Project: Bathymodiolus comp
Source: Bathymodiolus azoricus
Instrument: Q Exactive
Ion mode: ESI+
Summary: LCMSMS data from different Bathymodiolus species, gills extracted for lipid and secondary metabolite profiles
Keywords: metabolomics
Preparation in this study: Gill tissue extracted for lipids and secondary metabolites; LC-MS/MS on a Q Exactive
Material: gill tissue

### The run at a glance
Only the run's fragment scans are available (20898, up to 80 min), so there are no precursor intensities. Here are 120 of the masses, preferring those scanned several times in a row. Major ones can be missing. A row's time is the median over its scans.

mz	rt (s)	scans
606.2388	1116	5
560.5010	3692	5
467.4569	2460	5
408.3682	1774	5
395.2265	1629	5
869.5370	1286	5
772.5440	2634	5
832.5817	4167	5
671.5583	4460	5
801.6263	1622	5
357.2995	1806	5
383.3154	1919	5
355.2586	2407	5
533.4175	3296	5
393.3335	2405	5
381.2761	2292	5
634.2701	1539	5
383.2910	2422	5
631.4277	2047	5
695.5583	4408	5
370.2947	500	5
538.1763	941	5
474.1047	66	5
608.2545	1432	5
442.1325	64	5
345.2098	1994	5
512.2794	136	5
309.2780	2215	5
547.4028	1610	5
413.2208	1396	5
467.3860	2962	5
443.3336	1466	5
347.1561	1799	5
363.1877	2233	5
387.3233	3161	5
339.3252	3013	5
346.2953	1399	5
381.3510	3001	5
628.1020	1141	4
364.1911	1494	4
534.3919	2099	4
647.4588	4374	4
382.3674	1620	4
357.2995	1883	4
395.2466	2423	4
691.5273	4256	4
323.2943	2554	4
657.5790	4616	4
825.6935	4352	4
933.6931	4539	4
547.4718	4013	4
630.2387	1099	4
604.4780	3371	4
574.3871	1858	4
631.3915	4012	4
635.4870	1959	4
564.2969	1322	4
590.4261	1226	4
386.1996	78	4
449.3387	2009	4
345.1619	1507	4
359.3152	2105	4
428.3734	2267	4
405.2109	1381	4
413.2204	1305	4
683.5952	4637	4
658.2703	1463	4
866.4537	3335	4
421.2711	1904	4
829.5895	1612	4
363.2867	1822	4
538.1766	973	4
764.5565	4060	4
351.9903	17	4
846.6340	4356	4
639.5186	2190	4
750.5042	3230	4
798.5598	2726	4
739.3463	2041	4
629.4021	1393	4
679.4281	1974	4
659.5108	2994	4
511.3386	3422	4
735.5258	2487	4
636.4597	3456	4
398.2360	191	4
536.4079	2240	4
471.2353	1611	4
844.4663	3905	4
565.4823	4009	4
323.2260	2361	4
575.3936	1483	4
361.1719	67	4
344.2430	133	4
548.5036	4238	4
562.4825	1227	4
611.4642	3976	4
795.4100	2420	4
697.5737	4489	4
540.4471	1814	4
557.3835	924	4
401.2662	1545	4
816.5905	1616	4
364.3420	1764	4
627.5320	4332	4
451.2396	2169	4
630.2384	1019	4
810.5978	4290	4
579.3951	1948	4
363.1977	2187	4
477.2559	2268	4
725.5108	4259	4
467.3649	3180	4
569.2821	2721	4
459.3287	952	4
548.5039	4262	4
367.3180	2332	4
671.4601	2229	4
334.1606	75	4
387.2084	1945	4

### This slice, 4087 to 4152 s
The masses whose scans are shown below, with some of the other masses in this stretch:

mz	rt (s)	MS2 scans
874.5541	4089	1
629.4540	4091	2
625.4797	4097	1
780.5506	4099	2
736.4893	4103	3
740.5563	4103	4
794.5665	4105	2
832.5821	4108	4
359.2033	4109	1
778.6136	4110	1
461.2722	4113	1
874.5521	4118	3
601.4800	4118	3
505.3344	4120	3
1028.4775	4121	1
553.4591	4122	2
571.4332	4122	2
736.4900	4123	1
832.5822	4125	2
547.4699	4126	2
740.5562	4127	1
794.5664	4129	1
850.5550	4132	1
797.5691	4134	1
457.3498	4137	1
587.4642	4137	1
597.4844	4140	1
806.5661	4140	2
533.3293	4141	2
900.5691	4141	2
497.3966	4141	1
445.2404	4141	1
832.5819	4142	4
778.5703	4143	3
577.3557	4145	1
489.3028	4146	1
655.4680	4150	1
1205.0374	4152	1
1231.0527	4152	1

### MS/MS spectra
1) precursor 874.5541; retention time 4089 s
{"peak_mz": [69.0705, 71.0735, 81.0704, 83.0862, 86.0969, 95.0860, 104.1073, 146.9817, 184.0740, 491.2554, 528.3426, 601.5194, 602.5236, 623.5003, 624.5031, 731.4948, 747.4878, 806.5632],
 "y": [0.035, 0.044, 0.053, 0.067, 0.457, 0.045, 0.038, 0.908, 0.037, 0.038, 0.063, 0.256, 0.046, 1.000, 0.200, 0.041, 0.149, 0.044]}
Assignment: Fragments with one fitting formula: 86.0969 C5H12N+, 83.0862 C6H11+, 81.0704 C6H9+. No confident formula. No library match.

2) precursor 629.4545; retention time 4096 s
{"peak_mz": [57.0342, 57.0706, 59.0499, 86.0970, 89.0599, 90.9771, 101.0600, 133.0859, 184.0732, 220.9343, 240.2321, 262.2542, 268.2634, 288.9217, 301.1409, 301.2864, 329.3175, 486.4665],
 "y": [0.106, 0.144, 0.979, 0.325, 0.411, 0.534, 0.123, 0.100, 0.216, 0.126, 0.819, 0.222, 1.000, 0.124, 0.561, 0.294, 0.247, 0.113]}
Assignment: Fragments with one fitting formula: 101.0600 C5H9O2+, 89.0599 C4H9O2+, 86.0970 C5H12N+, 59.0499 C3H7O+, 57.0706 C4H9+, 57.0342 C3H5O+. Often a marker: 89.0599 (polyethylene glycol unit); isomers are possible. No confident formula. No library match.

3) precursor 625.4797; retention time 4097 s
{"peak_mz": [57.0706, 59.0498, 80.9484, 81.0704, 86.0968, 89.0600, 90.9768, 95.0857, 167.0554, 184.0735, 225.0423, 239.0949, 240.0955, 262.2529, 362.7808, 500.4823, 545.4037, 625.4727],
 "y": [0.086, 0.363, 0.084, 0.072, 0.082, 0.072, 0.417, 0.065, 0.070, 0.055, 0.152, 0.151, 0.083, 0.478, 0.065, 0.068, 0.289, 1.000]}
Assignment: Fragments with one fitting formula: 95.0857 C7H11+, 89.0600 C4H9O2+, 86.0968 C5H12N+, 81.0704 C6H9+, 59.0498 C3H7O+, 57.0706 C4H9+. Often a marker: 89.0600 (polyethylene glycol unit); isomers are possible. No confident formula. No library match.

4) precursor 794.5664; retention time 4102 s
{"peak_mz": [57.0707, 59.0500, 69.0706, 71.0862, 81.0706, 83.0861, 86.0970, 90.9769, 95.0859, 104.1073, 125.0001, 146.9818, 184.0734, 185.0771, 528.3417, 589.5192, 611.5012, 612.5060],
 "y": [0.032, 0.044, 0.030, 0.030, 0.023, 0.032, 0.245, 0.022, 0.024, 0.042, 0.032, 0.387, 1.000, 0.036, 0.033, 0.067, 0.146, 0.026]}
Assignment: Best ion formula, uncertain: C45H81NO8P+.
Peak formulas, by exact mass:
m/z 611.5012 C33H72O7P+
m/z 589.5192 C38H69O4+
m/z 184.0734 C5H15NO4P+
m/z 104.1073 C5H14NO+
m/z 86.0970 C5H12N+
m/z 59.0500 C3H7O+

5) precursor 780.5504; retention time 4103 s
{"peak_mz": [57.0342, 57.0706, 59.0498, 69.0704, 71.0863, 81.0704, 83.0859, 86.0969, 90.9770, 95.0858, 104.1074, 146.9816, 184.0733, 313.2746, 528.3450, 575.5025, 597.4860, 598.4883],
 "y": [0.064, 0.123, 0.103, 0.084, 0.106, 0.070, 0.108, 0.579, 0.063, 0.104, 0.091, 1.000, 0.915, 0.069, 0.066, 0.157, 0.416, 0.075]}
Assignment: Best ion formula, uncertain: C44H79NO8P+. Estimated probability 0.69.
Peak formulas, by exact mass:
m/z 597.4860 C32H70O7P+
m/z 575.5025 C37H67O4+
m/z 528.3450 C28H51NO6P+
m/z 313.2746 C19H37O3+
m/z 184.0733 C5H15NO4P+
m/z 104.1074 C5H14NO+
m/z 95.0858 C7H11+
m/z 86.0969 C5H12N+
m/z 83.0859 C6H11+
m/z 81.0704 C6H9+
m/z 71.0863 C5H11+
m/z 69.0704 C5H9+
m/z 59.0498 C3H7O+
m/z 57.0706 C4H9+
m/z 57.0342 C3H5O+

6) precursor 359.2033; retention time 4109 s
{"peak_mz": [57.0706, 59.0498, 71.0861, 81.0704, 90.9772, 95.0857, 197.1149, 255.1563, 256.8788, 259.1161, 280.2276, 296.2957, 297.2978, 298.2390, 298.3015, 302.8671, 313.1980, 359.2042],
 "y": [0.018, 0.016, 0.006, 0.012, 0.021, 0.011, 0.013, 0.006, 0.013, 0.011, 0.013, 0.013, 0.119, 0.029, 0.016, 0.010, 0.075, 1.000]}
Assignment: Losses from the precursor: CH2O2 to 313.1980. Fragments with one fitting formula: 95.0857 C7H11+, 81.0704 C6H9+, 71.0861 C5H11+, 59.0498 C3H7O+, 57.0706 C4H9+. No confident formula. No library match.

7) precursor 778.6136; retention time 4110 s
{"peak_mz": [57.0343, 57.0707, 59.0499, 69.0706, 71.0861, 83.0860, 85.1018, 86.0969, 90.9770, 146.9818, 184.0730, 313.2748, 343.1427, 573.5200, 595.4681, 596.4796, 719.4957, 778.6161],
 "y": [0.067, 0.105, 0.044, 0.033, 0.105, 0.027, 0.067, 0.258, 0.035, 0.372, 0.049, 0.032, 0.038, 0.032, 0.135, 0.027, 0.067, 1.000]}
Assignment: Fragments with one fitting formula: 86.0969 C5H12N+, 85.1018 C6H13+, 83.0860 C6H11+, 71.0861 C5H11+, 69.0706 C5H9+, 59.0499 C3H7O+, 57.0343 C3H5O+. No confident formula. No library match.

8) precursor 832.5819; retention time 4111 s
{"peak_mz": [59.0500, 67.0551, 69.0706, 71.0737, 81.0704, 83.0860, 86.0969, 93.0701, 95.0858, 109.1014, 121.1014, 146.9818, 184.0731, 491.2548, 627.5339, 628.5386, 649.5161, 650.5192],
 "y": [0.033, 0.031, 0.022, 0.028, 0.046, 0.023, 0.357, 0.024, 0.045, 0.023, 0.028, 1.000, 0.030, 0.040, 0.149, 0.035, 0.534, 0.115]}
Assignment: Ion C46H84NNaO8P+, likely [M+Na]+ of C46H84NO8P; structure open. Estimated probability 0.82. Likely class: Glycerophospholipids.
Peak formulas, by exact mass:
m/z 491.2548 C25H41NaO6P+
m/z 146.9818 C2H5NaO4P+
m/z 95.0858 C7H11+
m/z 86.0969 C5H12N+
m/z 81.0704 C6H9+

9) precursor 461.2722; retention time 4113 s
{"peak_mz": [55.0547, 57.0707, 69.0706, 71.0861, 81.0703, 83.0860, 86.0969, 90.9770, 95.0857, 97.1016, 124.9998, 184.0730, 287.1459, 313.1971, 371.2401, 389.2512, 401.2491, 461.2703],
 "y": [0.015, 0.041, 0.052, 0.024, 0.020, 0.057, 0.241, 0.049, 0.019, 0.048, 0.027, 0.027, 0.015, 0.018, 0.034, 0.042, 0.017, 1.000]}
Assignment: Fragments with one fitting formula: 97.1016 C7H13+, 95.0857 C7H11+, 86.0969 C5H12N+, 83.0860 C6H11+, 81.0703 C6H9+, 71.0861 C5H11+, 69.0706 C5H9+, 57.0707 C4H9+, 55.0547 C4H7+. No confident formula. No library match.

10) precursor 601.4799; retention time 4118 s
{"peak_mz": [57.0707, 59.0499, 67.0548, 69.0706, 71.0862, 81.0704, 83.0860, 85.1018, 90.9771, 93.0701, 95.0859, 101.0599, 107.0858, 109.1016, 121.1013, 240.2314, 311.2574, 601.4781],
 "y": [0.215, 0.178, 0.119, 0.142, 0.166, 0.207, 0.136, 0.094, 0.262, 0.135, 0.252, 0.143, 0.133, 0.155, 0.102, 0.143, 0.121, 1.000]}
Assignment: Fragments with one fitting formula: 121.1013 C9H13+, 109.1016 C8H13+, 107.0858 C8H11+, 101.0599 C5H9O2+, 95.0859 C7H11+, 93.0701 C7H9+, 85.1018 C6H13+, 83.0860 C6H11+, 81.0704 C6H9+, 71.0862 C5H11+, 69.0706 C5H9+, 67.0548 C5H7+, 59.0499 C3H7O+, 57.0707 C4H9+. No confident formula. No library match.

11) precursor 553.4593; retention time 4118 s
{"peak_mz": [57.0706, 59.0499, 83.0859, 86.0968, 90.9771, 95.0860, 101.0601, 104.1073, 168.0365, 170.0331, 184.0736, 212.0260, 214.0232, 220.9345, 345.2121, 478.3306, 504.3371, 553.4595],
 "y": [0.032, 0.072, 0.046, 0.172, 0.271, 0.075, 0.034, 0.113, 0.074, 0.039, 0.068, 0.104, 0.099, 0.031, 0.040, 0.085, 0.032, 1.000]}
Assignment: Fragments with one fitting formula: 104.1073 C5H14NO+, 101.0601 C5H9O2+, 95.0860 C7H11+, 86.0968 C5H12N+, 83.0859 C6H11+, 59.0499 C3H7O+, 57.0706 C4H9+. Often a marker: 104.1073 (choline); isomers are possible. No confident formula. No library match.

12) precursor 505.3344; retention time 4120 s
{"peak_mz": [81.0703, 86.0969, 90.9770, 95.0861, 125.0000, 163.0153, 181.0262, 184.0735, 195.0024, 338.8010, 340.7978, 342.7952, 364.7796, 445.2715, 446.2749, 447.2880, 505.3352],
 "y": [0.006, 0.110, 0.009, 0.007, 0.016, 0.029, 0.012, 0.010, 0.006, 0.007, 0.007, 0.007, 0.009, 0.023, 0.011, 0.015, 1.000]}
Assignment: Fragments with one fitting formula: 95.0861 C7H11+, 86.0969 C5H12N+, 81.0703 C6H9+. No confident formula. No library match.

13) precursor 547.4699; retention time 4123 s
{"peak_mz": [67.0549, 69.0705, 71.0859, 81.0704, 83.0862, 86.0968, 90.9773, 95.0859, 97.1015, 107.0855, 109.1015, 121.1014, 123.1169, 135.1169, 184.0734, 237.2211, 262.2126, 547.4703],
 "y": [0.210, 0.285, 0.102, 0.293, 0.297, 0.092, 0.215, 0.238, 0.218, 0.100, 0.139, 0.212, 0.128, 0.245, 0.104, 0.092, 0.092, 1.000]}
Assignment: Fragments with one fitting formula: 135.1169 C10H15+, 123.1169 C9H15+, 121.1014 C9H13+, 109.1015 C8H13+, 107.0855 C8H11+, 97.1015 C7H13+, 95.0859 C7H11+, 86.0968 C5H12N+, 83.0862 C6H11+, 81.0704 C6H9+, 71.0859 C5H11+, 69.0705 C5H9+, 67.0549 C5H7+. No confident formula. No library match.

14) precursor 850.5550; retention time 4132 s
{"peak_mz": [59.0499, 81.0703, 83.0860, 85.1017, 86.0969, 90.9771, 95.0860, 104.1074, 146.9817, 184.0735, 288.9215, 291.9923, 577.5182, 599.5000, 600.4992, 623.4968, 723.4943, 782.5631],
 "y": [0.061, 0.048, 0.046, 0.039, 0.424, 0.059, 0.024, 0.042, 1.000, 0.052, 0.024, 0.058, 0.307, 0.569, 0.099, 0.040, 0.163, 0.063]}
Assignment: Fragments with one fitting formula: 86.0969 C5H12N+, 59.0499 C3H7O+. No confident formula. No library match.

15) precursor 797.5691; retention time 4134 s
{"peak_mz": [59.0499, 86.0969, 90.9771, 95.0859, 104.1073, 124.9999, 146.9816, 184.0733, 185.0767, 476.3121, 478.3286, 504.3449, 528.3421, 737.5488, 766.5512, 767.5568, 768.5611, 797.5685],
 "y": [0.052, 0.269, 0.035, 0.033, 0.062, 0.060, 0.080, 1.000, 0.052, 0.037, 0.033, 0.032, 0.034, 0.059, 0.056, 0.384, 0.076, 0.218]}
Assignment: Fragments with one fitting formula: 104.1073 C5H14NO+, 86.0969 C5H12N+, 59.0499 C3H7O+. No confident formula. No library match.

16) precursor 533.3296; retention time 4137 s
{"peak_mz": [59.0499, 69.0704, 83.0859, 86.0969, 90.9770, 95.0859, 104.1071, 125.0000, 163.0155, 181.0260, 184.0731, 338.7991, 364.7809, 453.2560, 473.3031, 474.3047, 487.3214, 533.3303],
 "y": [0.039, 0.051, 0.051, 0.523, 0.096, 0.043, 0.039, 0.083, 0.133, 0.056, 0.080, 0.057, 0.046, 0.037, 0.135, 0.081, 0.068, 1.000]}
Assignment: Fragments with one fitting formula: 104.1071 C5H14NO+, 95.0859 C7H11+, 86.0969 C5H12N+, 83.0859 C6H11+, 69.0704 C5H9+, 59.0499 C3H7O+. No confident formula. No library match.

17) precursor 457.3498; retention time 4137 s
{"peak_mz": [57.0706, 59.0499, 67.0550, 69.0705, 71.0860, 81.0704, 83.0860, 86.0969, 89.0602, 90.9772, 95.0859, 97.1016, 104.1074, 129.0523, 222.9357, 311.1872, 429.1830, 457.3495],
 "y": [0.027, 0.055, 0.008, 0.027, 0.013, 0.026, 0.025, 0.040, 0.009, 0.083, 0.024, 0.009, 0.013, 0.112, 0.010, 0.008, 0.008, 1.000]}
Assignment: Fragments with one fitting formula: 104.1074 C5H14NO+, 97.1016 C7H13+, 95.0859 C7H11+, 89.0602 C4H9O2+, 86.0969 C5H12N+, 83.0860 C6H11+, 81.0704 C6H9+, 71.0860 C5H11+, 69.0705 C5H9+, 67.0550 C5H7+, 59.0499 C3H7O+, 57.0706 C4H9+. Often a marker: 86.0969 (leucine or isoleucine immonium); isomers are possible. No confident formula. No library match.

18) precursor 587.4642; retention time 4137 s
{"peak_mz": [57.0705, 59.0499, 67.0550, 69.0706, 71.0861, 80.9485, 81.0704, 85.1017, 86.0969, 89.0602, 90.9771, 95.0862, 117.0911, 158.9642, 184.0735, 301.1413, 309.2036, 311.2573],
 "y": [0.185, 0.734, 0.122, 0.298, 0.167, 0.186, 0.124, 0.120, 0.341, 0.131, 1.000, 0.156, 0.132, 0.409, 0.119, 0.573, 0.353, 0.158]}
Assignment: Fragments with one fitting formula: 117.0911 C6H13O2+, 95.0862 C7H11+, 89.0602 C4H9O2+, 86.0969 C5H12N+, 85.1017 C6H13+, 81.0704 C6H9+, 71.0861 C5H11+, 69.0706 C5H9+, 67.0550 C5H7+, 59.0499 C3H7O+, 57.0705 C4H9+. No confident formula. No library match.

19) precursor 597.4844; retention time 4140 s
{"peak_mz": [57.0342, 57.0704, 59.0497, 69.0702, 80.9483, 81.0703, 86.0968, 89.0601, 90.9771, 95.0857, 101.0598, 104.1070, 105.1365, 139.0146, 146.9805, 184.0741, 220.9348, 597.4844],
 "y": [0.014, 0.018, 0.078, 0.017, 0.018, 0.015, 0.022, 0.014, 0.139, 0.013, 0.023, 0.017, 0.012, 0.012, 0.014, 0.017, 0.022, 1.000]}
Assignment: Fragments with one fitting formula: 139.0146 C5H3N2O3+, 104.1070 C5H14NO+, 101.0598 C5H9O2+, 95.0857 C7H11+, 89.0601 C4H9O2+, 86.0968 C5H12N+, 81.0703 C6H9+, 69.0702 C5H9+, 59.0497 C3H7O+, 57.0704 C4H9+, 57.0342 C3H5O+. No confident formula. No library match.

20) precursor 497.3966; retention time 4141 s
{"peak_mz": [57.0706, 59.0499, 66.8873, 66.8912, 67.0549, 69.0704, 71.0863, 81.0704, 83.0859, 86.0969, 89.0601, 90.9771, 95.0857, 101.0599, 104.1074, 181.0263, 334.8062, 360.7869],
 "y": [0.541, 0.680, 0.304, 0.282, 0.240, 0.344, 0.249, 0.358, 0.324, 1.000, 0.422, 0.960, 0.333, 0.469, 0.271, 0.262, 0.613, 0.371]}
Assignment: Fragments with one fitting formula: 104.1074 C5H14NO+, 101.0599 C5H9O2+, 95.0857 C7H11+, 89.0601 C4H9O2+, 86.0969 C5H12N+, 83.0859 C6H11+, 81.0704 C6H9+, 71.0863 C5H11+, 69.0704 C5H9+, 67.0549 C5H7+, 59.0499 C3H7O+, 57.0706 C4H9+. Often a marker: 104.1074 (choline), 89.0601 (polyethylene glycol unit); isomers are possible. No confident formula. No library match.

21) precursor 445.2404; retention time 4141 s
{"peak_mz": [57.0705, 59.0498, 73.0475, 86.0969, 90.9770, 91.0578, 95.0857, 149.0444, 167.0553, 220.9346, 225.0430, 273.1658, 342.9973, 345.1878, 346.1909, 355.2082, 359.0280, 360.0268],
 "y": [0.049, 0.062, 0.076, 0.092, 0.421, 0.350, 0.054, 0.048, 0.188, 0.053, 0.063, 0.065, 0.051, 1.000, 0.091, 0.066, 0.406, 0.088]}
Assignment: Fragments with one fitting formula: 95.0857 C7H11+, 86.0969 C5H12N+, 59.0498 C3H7O+. No confident formula. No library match.

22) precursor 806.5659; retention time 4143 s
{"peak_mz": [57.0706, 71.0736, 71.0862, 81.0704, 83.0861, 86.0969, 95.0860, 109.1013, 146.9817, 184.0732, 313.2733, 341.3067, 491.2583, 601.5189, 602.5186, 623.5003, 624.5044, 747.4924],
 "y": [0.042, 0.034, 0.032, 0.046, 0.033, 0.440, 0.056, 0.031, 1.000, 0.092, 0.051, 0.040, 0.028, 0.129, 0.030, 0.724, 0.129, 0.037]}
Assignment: Ion C44H82NNaO8P+, likely [M+Na]+ of C44H82NO8P; structure open. Estimated probability 0.82. Likely class: Glycerophospholipids.
Peak formulas, by exact mass:
m/z 313.2733 C19H37O3+
m/z 146.9817 C2H5NaO4P+
m/z 95.0860 C7H11+
m/z 86.0969 C5H12N+
m/z 81.0704 C6H9+
m/z 57.0706 C4H9+

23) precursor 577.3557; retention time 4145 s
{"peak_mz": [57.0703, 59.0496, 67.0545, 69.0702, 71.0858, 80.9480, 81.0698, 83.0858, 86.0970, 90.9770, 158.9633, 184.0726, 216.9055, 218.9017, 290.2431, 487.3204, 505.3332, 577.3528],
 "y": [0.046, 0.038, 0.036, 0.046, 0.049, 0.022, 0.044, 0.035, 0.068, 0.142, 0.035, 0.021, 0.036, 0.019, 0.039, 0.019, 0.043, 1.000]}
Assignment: Fragments with one fitting formula: 86.0970 C5H12N+, 83.0858 C6H11+, 81.0698 C6H9+, 71.0858 C5H11+, 69.0702 C5H9+, 67.0545 C5H7+, 59.0496 C3H7O+, 57.0703 C4H9+. No confident formula. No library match.

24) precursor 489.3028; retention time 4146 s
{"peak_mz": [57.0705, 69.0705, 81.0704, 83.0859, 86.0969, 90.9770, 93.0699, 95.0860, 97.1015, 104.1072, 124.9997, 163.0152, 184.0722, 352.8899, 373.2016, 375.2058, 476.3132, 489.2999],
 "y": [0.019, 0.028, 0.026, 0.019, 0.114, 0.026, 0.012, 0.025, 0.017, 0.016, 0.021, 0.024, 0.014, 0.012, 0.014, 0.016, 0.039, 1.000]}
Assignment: Fragments with one fitting formula: 104.1072 C5H14NO+, 97.1015 C7H13+, 95.0860 C7H11+, 93.0699 C7H9+, 86.0969 C5H12N+, 83.0859 C6H11+, 81.0704 C6H9+, 69.0705 C5H9+, 57.0705 C4H9+. No confident formula. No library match.

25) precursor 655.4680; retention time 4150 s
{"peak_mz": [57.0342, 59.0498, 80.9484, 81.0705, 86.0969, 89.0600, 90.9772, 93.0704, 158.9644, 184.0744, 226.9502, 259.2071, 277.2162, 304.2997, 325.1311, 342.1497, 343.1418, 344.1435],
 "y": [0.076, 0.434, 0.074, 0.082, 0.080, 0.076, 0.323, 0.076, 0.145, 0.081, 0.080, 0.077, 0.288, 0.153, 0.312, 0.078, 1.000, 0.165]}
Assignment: Fragments with one fitting formula: 93.0704 C7H9+, 89.0600 C4H9O2+, 86.0969 C5H12N+, 81.0705 C6H9+, 59.0498 C3H7O+, 57.0342 C3H5O+. No confident formula. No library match.

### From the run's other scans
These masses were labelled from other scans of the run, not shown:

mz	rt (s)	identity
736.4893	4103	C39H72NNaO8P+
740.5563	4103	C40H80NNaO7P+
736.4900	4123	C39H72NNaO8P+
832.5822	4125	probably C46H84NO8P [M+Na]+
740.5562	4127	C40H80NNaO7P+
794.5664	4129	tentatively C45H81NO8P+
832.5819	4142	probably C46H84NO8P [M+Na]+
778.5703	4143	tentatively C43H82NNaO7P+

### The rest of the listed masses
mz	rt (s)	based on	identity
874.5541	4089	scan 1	unknown
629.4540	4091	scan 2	unknown
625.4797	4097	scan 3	unknown
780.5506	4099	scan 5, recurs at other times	tentatively C44H79NO8P+ (perhaps background, or a peak's tail)
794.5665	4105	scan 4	tentatively C45H81NO8P+
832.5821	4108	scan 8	probably C46H84NO8P [M+Na]+
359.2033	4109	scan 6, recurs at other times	unknown (perhaps background, or a peak's tail)
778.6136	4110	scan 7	unknown
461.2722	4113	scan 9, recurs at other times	unknown (perhaps background, or a peak's tail)
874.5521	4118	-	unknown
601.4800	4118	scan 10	unknown
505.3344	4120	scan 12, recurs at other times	unknown (perhaps background, or a peak's tail)
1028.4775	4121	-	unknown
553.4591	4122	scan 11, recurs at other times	unknown (perhaps background, or a peak's tail)
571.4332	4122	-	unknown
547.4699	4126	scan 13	unknown
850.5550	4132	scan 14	unknown
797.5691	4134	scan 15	unknown
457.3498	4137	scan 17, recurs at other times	unknown (perhaps background, or a peak's tail)
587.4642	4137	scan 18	unknown
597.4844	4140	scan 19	unknown
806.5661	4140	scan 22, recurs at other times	probably C44H82NO8P [M+Na]+ (perhaps background, or a peak's tail)
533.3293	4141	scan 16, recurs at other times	unknown (perhaps background, or a peak's tail)
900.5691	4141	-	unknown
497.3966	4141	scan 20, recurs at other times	unknown (perhaps background, or a peak's tail)
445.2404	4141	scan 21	unknown
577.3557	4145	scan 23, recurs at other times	unknown (perhaps background, or a peak's tail)
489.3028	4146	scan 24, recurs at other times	unknown (perhaps background, or a peak's tail)
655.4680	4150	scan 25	unknown
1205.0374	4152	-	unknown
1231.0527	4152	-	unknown